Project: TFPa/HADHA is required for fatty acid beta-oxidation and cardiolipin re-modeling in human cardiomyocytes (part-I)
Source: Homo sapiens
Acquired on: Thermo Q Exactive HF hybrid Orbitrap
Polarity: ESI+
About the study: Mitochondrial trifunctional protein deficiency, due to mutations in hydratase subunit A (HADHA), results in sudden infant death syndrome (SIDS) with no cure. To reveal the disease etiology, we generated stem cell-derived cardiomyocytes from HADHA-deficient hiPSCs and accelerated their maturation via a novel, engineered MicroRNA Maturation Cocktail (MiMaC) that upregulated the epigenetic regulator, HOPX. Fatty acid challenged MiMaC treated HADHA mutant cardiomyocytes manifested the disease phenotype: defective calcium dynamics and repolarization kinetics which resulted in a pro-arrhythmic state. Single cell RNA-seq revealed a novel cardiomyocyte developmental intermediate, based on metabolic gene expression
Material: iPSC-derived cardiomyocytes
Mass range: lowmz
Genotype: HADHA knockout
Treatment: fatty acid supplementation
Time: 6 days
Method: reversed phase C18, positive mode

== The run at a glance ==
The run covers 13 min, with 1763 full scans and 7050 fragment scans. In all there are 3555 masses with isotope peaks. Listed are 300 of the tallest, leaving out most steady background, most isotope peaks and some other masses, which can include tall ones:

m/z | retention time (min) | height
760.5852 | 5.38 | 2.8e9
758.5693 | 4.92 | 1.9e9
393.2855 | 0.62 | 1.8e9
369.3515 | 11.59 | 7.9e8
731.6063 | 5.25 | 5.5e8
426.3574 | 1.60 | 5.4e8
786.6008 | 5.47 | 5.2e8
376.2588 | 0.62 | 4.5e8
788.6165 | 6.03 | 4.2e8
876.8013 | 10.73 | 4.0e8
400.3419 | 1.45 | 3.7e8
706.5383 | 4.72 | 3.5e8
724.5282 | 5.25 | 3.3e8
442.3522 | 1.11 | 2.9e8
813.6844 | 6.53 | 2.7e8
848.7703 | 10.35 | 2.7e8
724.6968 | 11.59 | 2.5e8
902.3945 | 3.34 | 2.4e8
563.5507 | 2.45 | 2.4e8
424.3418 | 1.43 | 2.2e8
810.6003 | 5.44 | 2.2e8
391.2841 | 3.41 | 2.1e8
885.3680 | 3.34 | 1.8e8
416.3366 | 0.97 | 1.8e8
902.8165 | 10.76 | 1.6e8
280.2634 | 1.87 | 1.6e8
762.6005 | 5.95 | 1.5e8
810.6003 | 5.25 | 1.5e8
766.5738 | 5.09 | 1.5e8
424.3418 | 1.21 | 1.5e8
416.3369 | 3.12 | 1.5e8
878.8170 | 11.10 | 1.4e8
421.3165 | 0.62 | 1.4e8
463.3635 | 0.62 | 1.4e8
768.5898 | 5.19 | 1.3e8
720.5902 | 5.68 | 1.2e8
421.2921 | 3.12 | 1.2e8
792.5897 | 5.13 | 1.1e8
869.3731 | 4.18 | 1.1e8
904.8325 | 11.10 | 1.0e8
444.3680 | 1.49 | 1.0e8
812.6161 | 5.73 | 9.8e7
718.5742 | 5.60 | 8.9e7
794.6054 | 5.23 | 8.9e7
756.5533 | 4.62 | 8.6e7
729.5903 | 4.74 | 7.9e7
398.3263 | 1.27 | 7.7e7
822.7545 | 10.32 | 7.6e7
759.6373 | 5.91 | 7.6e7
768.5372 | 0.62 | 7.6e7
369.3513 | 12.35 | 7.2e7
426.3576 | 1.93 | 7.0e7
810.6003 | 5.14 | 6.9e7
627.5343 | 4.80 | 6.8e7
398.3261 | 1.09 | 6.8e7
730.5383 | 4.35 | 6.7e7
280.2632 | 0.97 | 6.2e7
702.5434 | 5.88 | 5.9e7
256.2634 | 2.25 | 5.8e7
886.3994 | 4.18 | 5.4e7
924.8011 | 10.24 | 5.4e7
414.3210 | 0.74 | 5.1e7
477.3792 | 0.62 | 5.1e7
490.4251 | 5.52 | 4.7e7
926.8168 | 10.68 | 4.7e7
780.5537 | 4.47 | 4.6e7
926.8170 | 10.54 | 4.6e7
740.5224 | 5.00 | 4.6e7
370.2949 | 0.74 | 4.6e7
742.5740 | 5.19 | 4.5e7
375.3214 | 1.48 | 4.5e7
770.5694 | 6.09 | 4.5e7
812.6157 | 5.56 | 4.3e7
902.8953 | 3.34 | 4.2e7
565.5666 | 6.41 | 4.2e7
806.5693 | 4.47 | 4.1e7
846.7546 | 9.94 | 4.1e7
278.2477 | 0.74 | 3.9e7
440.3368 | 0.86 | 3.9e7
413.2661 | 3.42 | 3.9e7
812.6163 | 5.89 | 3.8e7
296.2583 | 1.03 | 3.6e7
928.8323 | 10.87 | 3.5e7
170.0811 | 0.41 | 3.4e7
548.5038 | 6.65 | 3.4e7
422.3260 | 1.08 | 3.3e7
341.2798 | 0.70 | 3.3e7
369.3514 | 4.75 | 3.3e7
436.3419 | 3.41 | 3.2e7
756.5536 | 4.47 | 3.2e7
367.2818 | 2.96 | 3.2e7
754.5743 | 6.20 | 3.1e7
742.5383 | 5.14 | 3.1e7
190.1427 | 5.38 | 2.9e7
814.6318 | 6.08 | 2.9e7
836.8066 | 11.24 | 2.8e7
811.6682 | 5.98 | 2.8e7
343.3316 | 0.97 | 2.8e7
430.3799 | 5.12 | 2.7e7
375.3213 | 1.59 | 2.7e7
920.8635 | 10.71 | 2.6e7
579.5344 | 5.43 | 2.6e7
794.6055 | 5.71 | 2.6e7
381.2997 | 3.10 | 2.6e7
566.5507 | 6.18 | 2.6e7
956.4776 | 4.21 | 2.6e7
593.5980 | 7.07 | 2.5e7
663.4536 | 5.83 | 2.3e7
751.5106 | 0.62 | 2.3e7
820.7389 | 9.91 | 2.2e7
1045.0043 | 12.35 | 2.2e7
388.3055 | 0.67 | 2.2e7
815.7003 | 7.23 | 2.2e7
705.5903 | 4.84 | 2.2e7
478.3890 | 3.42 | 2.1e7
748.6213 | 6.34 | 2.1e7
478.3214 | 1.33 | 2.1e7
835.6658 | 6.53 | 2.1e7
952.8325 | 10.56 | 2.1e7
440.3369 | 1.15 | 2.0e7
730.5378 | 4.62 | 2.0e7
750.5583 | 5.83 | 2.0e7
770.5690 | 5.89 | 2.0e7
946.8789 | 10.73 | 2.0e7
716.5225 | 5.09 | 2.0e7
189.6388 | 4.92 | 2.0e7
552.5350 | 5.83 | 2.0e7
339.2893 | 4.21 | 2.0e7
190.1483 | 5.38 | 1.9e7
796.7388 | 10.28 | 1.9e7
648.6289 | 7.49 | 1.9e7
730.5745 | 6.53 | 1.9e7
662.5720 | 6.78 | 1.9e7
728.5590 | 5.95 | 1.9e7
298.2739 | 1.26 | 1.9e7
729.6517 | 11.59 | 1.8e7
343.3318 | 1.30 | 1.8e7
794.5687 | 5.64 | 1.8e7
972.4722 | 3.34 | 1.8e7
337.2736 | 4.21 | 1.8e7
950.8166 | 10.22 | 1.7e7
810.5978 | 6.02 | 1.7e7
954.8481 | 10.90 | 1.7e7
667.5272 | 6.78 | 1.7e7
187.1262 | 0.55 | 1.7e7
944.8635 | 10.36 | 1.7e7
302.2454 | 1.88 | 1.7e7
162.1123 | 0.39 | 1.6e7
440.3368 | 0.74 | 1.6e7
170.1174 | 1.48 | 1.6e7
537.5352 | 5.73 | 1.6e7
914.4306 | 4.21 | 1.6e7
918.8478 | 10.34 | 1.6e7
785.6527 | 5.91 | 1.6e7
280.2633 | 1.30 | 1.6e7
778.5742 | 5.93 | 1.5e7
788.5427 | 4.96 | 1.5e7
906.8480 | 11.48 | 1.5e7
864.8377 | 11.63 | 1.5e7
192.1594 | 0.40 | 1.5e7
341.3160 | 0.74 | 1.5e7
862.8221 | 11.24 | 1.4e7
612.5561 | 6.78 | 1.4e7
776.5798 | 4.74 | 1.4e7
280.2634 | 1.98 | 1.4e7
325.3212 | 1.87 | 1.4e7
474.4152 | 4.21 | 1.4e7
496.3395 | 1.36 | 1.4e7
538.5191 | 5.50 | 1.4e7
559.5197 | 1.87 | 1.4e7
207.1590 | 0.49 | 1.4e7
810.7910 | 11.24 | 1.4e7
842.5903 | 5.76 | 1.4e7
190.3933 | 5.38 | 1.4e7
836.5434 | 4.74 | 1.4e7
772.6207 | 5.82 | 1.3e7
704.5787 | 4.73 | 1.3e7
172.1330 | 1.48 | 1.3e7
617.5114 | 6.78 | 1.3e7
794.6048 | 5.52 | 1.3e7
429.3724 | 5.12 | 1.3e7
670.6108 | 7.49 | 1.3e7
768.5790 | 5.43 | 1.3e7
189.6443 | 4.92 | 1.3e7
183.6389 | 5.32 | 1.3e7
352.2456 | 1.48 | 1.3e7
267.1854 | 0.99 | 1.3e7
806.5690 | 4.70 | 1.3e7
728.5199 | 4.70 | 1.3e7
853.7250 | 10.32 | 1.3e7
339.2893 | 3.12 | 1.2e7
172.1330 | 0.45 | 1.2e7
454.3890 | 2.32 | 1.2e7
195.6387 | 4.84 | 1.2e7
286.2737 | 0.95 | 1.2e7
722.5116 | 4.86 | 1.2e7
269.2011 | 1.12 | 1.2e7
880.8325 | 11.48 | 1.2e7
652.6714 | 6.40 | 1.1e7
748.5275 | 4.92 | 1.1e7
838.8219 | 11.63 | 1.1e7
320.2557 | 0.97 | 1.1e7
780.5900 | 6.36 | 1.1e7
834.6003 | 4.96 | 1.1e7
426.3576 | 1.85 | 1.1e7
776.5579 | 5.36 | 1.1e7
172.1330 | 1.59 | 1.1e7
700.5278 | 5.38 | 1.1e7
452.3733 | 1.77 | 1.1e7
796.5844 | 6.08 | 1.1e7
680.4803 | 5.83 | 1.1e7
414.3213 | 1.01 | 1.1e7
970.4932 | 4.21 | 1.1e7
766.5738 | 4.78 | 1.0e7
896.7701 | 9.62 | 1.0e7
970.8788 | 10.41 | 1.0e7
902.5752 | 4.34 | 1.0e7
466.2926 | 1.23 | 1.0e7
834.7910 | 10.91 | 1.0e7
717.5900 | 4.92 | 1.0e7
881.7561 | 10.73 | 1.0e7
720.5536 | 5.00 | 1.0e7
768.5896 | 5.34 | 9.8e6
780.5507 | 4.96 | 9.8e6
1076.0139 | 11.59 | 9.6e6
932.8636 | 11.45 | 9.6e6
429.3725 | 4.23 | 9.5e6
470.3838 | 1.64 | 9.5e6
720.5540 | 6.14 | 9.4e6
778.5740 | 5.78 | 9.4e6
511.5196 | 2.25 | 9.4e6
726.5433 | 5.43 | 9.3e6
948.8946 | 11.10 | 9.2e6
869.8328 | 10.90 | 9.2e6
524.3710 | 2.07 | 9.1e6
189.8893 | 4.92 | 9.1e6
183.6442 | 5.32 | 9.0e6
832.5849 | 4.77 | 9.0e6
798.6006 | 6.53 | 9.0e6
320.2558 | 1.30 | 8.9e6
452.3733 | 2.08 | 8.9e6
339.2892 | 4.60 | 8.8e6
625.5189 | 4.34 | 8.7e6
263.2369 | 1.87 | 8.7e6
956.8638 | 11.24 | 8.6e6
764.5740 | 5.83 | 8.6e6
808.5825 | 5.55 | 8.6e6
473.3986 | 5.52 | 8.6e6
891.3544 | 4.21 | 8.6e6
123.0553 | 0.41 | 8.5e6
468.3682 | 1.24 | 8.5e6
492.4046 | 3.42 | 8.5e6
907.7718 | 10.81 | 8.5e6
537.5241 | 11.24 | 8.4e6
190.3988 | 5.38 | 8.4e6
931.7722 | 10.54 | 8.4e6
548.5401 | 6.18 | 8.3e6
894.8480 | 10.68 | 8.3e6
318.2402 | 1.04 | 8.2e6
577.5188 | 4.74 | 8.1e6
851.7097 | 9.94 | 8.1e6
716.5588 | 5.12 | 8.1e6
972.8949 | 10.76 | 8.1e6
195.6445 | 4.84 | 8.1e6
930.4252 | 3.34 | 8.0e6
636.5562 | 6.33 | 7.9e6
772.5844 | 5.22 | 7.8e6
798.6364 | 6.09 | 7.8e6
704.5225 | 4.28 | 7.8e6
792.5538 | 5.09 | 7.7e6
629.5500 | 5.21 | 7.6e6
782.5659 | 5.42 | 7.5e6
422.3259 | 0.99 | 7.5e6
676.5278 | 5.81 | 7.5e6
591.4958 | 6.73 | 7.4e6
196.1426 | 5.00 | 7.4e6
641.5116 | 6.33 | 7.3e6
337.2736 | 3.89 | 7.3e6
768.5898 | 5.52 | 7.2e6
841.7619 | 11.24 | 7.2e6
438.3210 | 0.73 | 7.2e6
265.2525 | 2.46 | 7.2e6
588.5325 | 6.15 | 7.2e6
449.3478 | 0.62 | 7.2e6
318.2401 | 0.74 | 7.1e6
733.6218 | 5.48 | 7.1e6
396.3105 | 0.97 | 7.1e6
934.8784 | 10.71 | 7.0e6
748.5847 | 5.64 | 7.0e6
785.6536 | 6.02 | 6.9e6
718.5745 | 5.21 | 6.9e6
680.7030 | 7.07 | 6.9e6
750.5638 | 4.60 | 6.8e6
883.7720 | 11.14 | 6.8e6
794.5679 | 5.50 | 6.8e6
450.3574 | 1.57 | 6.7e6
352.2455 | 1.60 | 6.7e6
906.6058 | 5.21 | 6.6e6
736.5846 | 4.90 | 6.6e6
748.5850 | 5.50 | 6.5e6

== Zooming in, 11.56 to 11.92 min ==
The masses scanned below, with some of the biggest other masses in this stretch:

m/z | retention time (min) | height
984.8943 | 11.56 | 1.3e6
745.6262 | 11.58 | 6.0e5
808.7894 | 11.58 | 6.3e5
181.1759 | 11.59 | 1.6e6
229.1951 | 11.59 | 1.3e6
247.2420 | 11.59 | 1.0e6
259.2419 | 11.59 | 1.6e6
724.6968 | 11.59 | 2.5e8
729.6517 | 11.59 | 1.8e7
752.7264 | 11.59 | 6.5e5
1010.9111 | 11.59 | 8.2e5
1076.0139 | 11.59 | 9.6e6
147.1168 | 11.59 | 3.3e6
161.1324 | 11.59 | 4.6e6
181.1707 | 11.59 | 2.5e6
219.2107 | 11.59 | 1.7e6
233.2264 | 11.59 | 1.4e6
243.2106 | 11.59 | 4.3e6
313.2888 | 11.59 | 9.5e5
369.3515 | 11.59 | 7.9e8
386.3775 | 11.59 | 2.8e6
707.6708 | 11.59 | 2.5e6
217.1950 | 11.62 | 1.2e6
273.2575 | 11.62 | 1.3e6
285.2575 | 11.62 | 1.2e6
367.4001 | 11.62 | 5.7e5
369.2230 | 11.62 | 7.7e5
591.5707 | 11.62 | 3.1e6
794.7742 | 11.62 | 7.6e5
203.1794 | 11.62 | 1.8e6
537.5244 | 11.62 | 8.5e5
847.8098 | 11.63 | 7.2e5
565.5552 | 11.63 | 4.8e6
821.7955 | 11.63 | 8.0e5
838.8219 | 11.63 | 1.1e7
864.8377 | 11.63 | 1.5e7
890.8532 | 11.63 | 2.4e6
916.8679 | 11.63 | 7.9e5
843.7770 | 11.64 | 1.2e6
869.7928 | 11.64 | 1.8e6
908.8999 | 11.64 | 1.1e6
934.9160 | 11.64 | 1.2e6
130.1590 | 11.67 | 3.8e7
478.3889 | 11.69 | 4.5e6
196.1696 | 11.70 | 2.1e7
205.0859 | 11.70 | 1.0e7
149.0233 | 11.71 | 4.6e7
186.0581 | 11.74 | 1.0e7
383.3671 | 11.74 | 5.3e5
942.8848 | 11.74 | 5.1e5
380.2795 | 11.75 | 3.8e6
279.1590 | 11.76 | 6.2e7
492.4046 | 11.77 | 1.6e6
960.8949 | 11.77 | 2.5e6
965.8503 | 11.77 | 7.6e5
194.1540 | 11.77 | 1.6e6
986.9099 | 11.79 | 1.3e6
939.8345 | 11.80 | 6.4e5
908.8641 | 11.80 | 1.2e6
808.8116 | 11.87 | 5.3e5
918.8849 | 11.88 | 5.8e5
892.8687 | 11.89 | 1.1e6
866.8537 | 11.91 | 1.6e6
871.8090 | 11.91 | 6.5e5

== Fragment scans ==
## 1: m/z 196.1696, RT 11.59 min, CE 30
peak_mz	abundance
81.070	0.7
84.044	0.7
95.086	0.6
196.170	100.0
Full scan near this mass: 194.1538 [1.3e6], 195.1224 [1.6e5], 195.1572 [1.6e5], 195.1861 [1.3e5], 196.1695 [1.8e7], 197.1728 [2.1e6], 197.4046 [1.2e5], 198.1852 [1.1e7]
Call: The ion is C12H22NO+. Estimated probability 1.00.
Assigned peaks:
- m/z 81.070 C6H9+
- m/z 84.044 C4H6NO+
- m/z 95.086 C7H11+
- m/z 196.170 precursor

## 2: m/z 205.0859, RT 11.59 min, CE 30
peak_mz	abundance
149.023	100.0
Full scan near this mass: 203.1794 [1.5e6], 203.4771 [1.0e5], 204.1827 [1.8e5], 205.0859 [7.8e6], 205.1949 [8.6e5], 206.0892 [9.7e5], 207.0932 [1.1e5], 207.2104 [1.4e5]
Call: The ion is C12H13O3+. Estimated probability 1.00.
Assigned peaks:
- m/z 149.023 C8H5O3+

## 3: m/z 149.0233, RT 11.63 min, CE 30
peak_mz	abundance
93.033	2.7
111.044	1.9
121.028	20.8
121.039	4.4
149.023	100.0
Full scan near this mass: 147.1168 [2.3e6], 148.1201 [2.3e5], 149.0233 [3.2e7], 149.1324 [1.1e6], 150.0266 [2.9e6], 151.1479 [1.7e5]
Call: The ion is C8H5O3+. Estimated probability 1.00.
Assigned peaks:
- m/z 93.033 C6H5O+
- m/z 121.028 C7H5O2+
- m/z 149.023 precursor

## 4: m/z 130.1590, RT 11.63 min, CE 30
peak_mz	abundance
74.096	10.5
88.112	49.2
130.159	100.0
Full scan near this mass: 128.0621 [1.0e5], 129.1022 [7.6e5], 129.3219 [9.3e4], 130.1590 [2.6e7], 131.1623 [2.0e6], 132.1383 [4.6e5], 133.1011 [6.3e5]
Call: The ion is C8H20N+. Estimated probability 1.00. Class: Organonitrogen compounds.
Assigned peaks:
- m/z 74.096 C4H12N+
- m/z 88.112 C5H14N+
- m/z 130.159 precursor

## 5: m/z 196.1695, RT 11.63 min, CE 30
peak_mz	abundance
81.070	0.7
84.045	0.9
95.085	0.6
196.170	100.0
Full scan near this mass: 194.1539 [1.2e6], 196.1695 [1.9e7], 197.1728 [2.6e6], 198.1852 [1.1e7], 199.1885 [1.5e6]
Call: The ion is C12H22NO+. Estimated probability 1.00.
Assigned peaks:
- m/z 81.070 C6H9+
- m/z 84.045 C4H6NO+
- m/z 95.085 C7H11+
- m/z 196.170 precursor

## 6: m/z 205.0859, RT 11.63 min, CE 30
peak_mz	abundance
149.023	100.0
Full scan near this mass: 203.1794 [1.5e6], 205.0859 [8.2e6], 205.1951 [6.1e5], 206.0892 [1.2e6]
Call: The ion is C12H13O3+. Estimated probability 0.97.
Assigned peaks:
- m/z 149.023 C8H5O3+

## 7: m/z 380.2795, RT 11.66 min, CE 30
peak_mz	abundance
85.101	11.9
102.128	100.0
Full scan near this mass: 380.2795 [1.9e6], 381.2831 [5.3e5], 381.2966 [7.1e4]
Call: The ion is C22H38NO4+. Estimated probability 0.93.
Assigned peaks:
- m/z 85.101 C6H13+
- m/z 102.128 C6H16N+

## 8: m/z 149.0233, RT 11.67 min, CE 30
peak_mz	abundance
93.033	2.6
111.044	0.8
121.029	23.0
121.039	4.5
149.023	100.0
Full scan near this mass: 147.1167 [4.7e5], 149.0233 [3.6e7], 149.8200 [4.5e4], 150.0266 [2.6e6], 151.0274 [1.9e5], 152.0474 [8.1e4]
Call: The ion is C8H5O3+. Estimated probability 1.00.
Assigned peaks:
- m/z 93.033 C6H5O+
- m/z 121.029 C7H5O2+
- m/z 149.023 precursor

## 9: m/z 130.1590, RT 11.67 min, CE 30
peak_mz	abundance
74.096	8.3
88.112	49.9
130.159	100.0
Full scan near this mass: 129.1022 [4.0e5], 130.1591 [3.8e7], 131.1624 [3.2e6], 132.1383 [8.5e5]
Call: The ion is C8H20N+. Estimated probability 1.00. Class: Organonitrogen compounds.
Assigned peaks:
- m/z 74.096 C4H12N+
- m/z 88.112 C5H14N+
- m/z 130.159 precursor

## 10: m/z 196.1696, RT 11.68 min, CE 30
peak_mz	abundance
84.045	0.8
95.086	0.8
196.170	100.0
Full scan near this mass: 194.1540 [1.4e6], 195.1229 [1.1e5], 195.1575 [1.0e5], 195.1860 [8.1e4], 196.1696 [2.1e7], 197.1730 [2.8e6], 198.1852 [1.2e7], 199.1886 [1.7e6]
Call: The ion is C12H22NO+. Estimated probability 0.99.
Assigned peaks:
- m/z 84.045 C4H6NO+
- m/z 95.086 C7H11+
- m/z 196.170 precursor

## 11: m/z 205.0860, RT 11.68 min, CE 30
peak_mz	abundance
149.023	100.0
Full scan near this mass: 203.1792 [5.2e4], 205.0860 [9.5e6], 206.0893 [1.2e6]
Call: The ion is C12H13O3+. Estimated probability 0.98.
Assigned peaks:
- m/z 149.023 C8H5O3+

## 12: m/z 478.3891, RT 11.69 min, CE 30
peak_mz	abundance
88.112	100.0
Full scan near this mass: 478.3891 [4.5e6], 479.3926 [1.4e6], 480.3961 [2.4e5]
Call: The ion is C29H52NO4+. Estimated probability 0.93. Class: Steroids and steroid derivatives.
Assigned peaks:
- m/z 88.112 C5H14N+

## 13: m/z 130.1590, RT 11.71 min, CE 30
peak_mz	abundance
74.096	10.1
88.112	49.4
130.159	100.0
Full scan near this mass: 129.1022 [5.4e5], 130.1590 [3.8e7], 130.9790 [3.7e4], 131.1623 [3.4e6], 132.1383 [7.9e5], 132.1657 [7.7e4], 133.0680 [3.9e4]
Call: The ion is C8H20N+. Estimated probability 1.00. Class: Organonitrogen compounds.
Assigned peaks:
- m/z 74.096 C4H12N+
- m/z 88.112 C5H14N+
- m/z 130.159 precursor

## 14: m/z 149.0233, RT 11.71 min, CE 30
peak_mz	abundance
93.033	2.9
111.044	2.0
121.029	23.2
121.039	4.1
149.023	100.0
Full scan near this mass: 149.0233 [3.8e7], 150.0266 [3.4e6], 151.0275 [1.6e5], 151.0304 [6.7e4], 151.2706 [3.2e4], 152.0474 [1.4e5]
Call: The ion is C8H5O3+. Estimated probability 1.00.
Assigned peaks:
- m/z 93.033 C6H5O+
- m/z 121.029 C7H5O2+
- m/z 149.023 precursor

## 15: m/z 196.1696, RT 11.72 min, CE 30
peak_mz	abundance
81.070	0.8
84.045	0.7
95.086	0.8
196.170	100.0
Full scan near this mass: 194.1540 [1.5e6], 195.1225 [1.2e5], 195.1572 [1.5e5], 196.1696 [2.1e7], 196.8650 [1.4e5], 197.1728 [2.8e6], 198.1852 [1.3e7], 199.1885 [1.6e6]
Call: The ion is C12H22NO+. Estimated probability 1.00.
Assigned peaks:
- m/z 81.070 C6H9+
- m/z 84.045 C4H6NO+
- m/z 95.086 C7H11+
- m/z 196.170 precursor

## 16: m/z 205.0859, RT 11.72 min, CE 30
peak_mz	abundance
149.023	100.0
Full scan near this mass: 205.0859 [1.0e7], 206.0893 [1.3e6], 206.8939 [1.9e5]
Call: The ion is C12H13O3+. Estimated probability 0.97.
Assigned peaks:
- m/z 149.023 C8H5O3+

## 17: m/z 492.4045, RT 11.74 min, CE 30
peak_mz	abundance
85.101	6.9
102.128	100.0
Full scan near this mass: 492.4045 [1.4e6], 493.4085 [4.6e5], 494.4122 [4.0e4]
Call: Ion formula probably C30H54NO4+. Estimated probability 0.72.
Assigned peaks:
- m/z 85.101 C6H13+
- m/z 102.128 C6H16N+

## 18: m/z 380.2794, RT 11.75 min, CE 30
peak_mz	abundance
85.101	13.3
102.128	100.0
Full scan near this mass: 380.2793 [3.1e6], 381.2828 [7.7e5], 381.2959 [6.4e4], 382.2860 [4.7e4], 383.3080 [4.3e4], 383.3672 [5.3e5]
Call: Ion formula probably C22H38NO4+. Estimated probability 0.82.
Assigned peaks:
- m/z 85.101 C6H13+
- m/z 102.128 C6H16N+

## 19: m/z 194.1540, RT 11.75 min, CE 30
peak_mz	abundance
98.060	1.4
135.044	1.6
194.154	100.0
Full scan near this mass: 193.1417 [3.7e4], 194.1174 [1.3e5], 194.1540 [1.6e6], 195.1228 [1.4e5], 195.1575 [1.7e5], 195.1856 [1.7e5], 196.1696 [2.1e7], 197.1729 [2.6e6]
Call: Ion formula probably C12H20NO+.

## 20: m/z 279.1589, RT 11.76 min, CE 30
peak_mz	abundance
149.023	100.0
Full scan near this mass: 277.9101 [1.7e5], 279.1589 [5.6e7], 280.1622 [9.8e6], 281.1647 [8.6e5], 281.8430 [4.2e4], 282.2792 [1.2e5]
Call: Tentatively Dibutyl phthalate, CCCCOC(=O)c1ccccc1C(=O)OCCCC or a related isomer (C16H22O4, [M+H]+). Estimated probability 0.57. Class: Benzene and substituted derivatives.
Structure candidates for C16H22O4 [M+H]+, most likely first:
- Dibutyl phthalate, CCCCOC(=O)c1ccccc1C(=O)OCCCC 0.44
- Diisobutyl phthalate, CC(C)COC(=O)c1ccccc1C(=O)OCC(C)C 0.06
- Octyl hydrogen phthalate, CCCCCCCCOC(=O)c1ccccc1C(=O)O 0.05
- something else 0.45
Assigned peaks:
- m/z 149.023 C8H5O3+

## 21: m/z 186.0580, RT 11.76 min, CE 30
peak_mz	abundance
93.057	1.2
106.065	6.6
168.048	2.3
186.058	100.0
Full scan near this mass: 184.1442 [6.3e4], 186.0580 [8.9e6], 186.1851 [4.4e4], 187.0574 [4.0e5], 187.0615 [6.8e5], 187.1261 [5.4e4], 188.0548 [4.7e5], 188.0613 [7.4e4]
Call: Ion formula probably C8H12NO2S+. This spectrum alone may not be enough to confirm it. Estimated probability 0.73.
Assigned peaks:
- m/z 93.057 C6H7N+•
- m/z 106.065 C7H8N+
- m/z 168.048 C8H10NOS+
- m/z 186.058 precursor

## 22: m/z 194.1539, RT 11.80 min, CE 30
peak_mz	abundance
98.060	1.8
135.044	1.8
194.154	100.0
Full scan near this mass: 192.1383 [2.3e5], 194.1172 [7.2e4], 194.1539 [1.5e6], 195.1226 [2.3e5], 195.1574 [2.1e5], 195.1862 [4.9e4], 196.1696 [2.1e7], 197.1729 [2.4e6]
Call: Ion formula probably C12H20NO+. Estimated probability 0.63.
Assigned peaks:
- m/z 98.060 C5H8NO+
- m/z 194.154 precursor

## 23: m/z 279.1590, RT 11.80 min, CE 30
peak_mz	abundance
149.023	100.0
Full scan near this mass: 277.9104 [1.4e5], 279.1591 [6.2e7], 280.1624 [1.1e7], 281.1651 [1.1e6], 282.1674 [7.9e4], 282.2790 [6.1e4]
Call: Tentatively Dibutyl phthalate, CCCCOC(=O)c1ccccc1C(=O)OCCCC or a related isomer (C16H22O4, [M+H]+). Estimated probability 0.60. Class: Benzene and substituted derivatives.
Structure candidates for C16H22O4 [M+H]+, most likely first:
- Dibutyl phthalate, CCCCOC(=O)c1ccccc1C(=O)OCCCC 0.44
- Diisobutyl phthalate, CC(C)COC(=O)c1ccccc1C(=O)OCC(C)C 0.06
- Octyl hydrogen phthalate, CCCCCCCCOC(=O)c1ccccc1C(=O)O 0.05
- something else 0.45
Assigned peaks:
- m/z 149.023 C8H5O3+

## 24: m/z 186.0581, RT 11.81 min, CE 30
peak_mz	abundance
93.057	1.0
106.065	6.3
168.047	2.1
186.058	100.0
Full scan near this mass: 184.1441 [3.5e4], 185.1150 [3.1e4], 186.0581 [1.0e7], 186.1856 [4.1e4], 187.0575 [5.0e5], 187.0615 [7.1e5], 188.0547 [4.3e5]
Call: Ion formula probably C8H12NO2S+. This spectrum alone may not be enough to confirm it. Estimated probability 0.82.
Assigned peaks:
- m/z 93.057 C6H7N+•
- m/z 106.065 C7H8N+
- m/z 168.047 C8H10NOS+
- m/z 186.058 precursor

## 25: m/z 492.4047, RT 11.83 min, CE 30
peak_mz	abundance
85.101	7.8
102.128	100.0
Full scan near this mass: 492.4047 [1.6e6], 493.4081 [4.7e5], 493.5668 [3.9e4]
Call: Ion formula probably C30H54NO4+. Estimated probability 0.69.
Assigned peaks:
- m/z 85.101 C6H13+
- m/z 102.128 C6H16N+

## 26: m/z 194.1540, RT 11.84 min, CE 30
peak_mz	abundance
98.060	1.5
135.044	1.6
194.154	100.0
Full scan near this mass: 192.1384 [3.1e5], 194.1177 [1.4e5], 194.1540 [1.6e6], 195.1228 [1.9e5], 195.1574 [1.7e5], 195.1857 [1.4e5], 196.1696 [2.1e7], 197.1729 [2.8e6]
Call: Ion formula probably C12H20NO+.

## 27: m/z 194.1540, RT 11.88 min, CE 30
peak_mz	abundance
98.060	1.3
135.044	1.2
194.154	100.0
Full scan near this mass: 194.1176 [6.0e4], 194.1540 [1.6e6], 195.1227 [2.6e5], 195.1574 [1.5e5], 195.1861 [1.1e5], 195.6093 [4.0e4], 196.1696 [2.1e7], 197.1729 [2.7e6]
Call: Ion formula probably C12H20NO+. Estimated probability 0.63.
Assigned peaks:
- m/z 98.060 C5H8NO+
- m/z 194.154 precursor

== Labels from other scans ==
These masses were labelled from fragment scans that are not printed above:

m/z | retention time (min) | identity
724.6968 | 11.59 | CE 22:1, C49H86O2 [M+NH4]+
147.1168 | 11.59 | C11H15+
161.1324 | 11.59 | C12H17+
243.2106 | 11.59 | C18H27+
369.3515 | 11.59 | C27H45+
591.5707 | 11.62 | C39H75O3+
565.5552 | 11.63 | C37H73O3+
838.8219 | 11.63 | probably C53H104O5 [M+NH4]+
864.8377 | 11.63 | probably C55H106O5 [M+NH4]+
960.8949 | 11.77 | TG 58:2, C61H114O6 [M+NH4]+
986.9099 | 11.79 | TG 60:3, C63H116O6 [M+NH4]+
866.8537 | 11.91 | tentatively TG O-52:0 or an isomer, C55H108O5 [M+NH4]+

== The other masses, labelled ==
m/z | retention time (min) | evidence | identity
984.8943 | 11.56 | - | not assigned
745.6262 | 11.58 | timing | probably [M+K]+ of the molecule that gives 724.6968 (CE 22:1)
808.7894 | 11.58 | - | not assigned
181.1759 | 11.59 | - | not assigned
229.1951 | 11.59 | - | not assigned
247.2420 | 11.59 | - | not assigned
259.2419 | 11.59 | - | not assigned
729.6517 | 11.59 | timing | probably [M+Na]+ of the molecule that gives 724.6968 (CE 22:1)
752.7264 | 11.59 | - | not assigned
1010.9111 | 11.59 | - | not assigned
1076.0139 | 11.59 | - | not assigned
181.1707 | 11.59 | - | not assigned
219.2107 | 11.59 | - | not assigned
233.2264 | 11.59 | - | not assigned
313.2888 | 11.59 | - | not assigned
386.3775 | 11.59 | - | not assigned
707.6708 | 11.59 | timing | probably [M+H]+ of the molecule that gives 724.6968 (CE 22:1)
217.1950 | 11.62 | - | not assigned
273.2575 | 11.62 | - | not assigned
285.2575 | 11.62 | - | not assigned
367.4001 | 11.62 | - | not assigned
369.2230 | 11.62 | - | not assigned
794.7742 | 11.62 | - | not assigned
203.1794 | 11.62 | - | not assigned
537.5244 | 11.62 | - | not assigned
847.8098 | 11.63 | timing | probably [M+H]+ of the molecule that gives 864.8377 (C55H106O5)
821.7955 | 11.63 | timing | probably [M+H]+ of the molecule that gives 838.8219 (C53H104O5)
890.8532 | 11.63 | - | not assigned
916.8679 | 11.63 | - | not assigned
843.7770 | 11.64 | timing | probably [M+Na]+ of the molecule that gives 838.8219 (C53H104O5)
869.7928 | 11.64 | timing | probably [M+Na]+ of the molecule that gives 864.8377 (C55H106O5)
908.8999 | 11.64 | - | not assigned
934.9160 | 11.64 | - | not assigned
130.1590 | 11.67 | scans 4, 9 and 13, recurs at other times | C8H20N+ (perhaps background, or a peak's tail)
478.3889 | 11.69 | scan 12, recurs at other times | C29H52NO4+ (perhaps background, or a peak's tail)
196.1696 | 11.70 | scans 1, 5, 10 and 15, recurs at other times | C12H22NO+ (perhaps background, or a peak's tail)
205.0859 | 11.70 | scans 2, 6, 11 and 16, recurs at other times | C12H13O3+ (perhaps background, or a peak's tail)
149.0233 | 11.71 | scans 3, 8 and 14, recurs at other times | C8H5O3+ (perhaps background, or a peak's tail)
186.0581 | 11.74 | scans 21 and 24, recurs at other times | tentatively C8H12NO2S+ (perhaps background, or a peak's tail)
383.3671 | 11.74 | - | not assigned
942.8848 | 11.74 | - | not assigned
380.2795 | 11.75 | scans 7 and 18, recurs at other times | C22H38NO4+ (perhaps background, or a peak's tail)
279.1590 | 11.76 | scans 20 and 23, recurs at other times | tentatively Dibutyl phthalate or an isomer, C16H22O4 [M+H]+, usually a lab contaminant (perhaps background, or a peak's tail)
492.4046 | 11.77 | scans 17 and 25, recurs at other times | tentatively C30H54NO4+ (perhaps background, or a peak's tail)
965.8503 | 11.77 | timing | probably [M+Na]+ of the molecule that gives 960.8949 (TG 58:2)
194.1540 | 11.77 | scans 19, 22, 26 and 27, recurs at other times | tentatively C12H20NO+ (perhaps background, or a peak's tail)
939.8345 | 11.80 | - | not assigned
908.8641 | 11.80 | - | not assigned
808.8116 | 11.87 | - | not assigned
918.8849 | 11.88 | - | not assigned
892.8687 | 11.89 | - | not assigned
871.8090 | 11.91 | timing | probably [M+Na]+ of the molecule that gives 866.8537 (tentatively TG O-52:0 or an isomer)

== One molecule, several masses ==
- At 11.59 min, 4 masses probably come from one molecule, CE 22:1 (C49H86O2): 724.6968 [M+NH4]+, 707.6708 [M+H]+, 729.6517 [M+Na]+ and 745.6262 [M+K]+.
- At 11.63 min, 3 masses probably come from one molecule, C55H106O5: 864.8377 [M+NH4]+, 847.8098 [M+H]+ and 869.7928 [M+Na]+.
- At 11.63 min, 3 masses probably come from one molecule, C53H104O5: 838.8219 [M+NH4]+, 821.7955 [M+H]+ and 843.7770 [M+Na]+.
- At 11.77 min, 2 masses probably come from one molecule, TG 58:2 (C61H114O6): 960.8949 [M+NH4]+ and 965.8503 [M+Na]+.
- At 11.91 min, 2 masses probably come from one molecule, tentatively TG O-52:0 or an isomer (C55H108O5): 866.8537 [M+NH4]+ and 871.8090 [M+Na]+.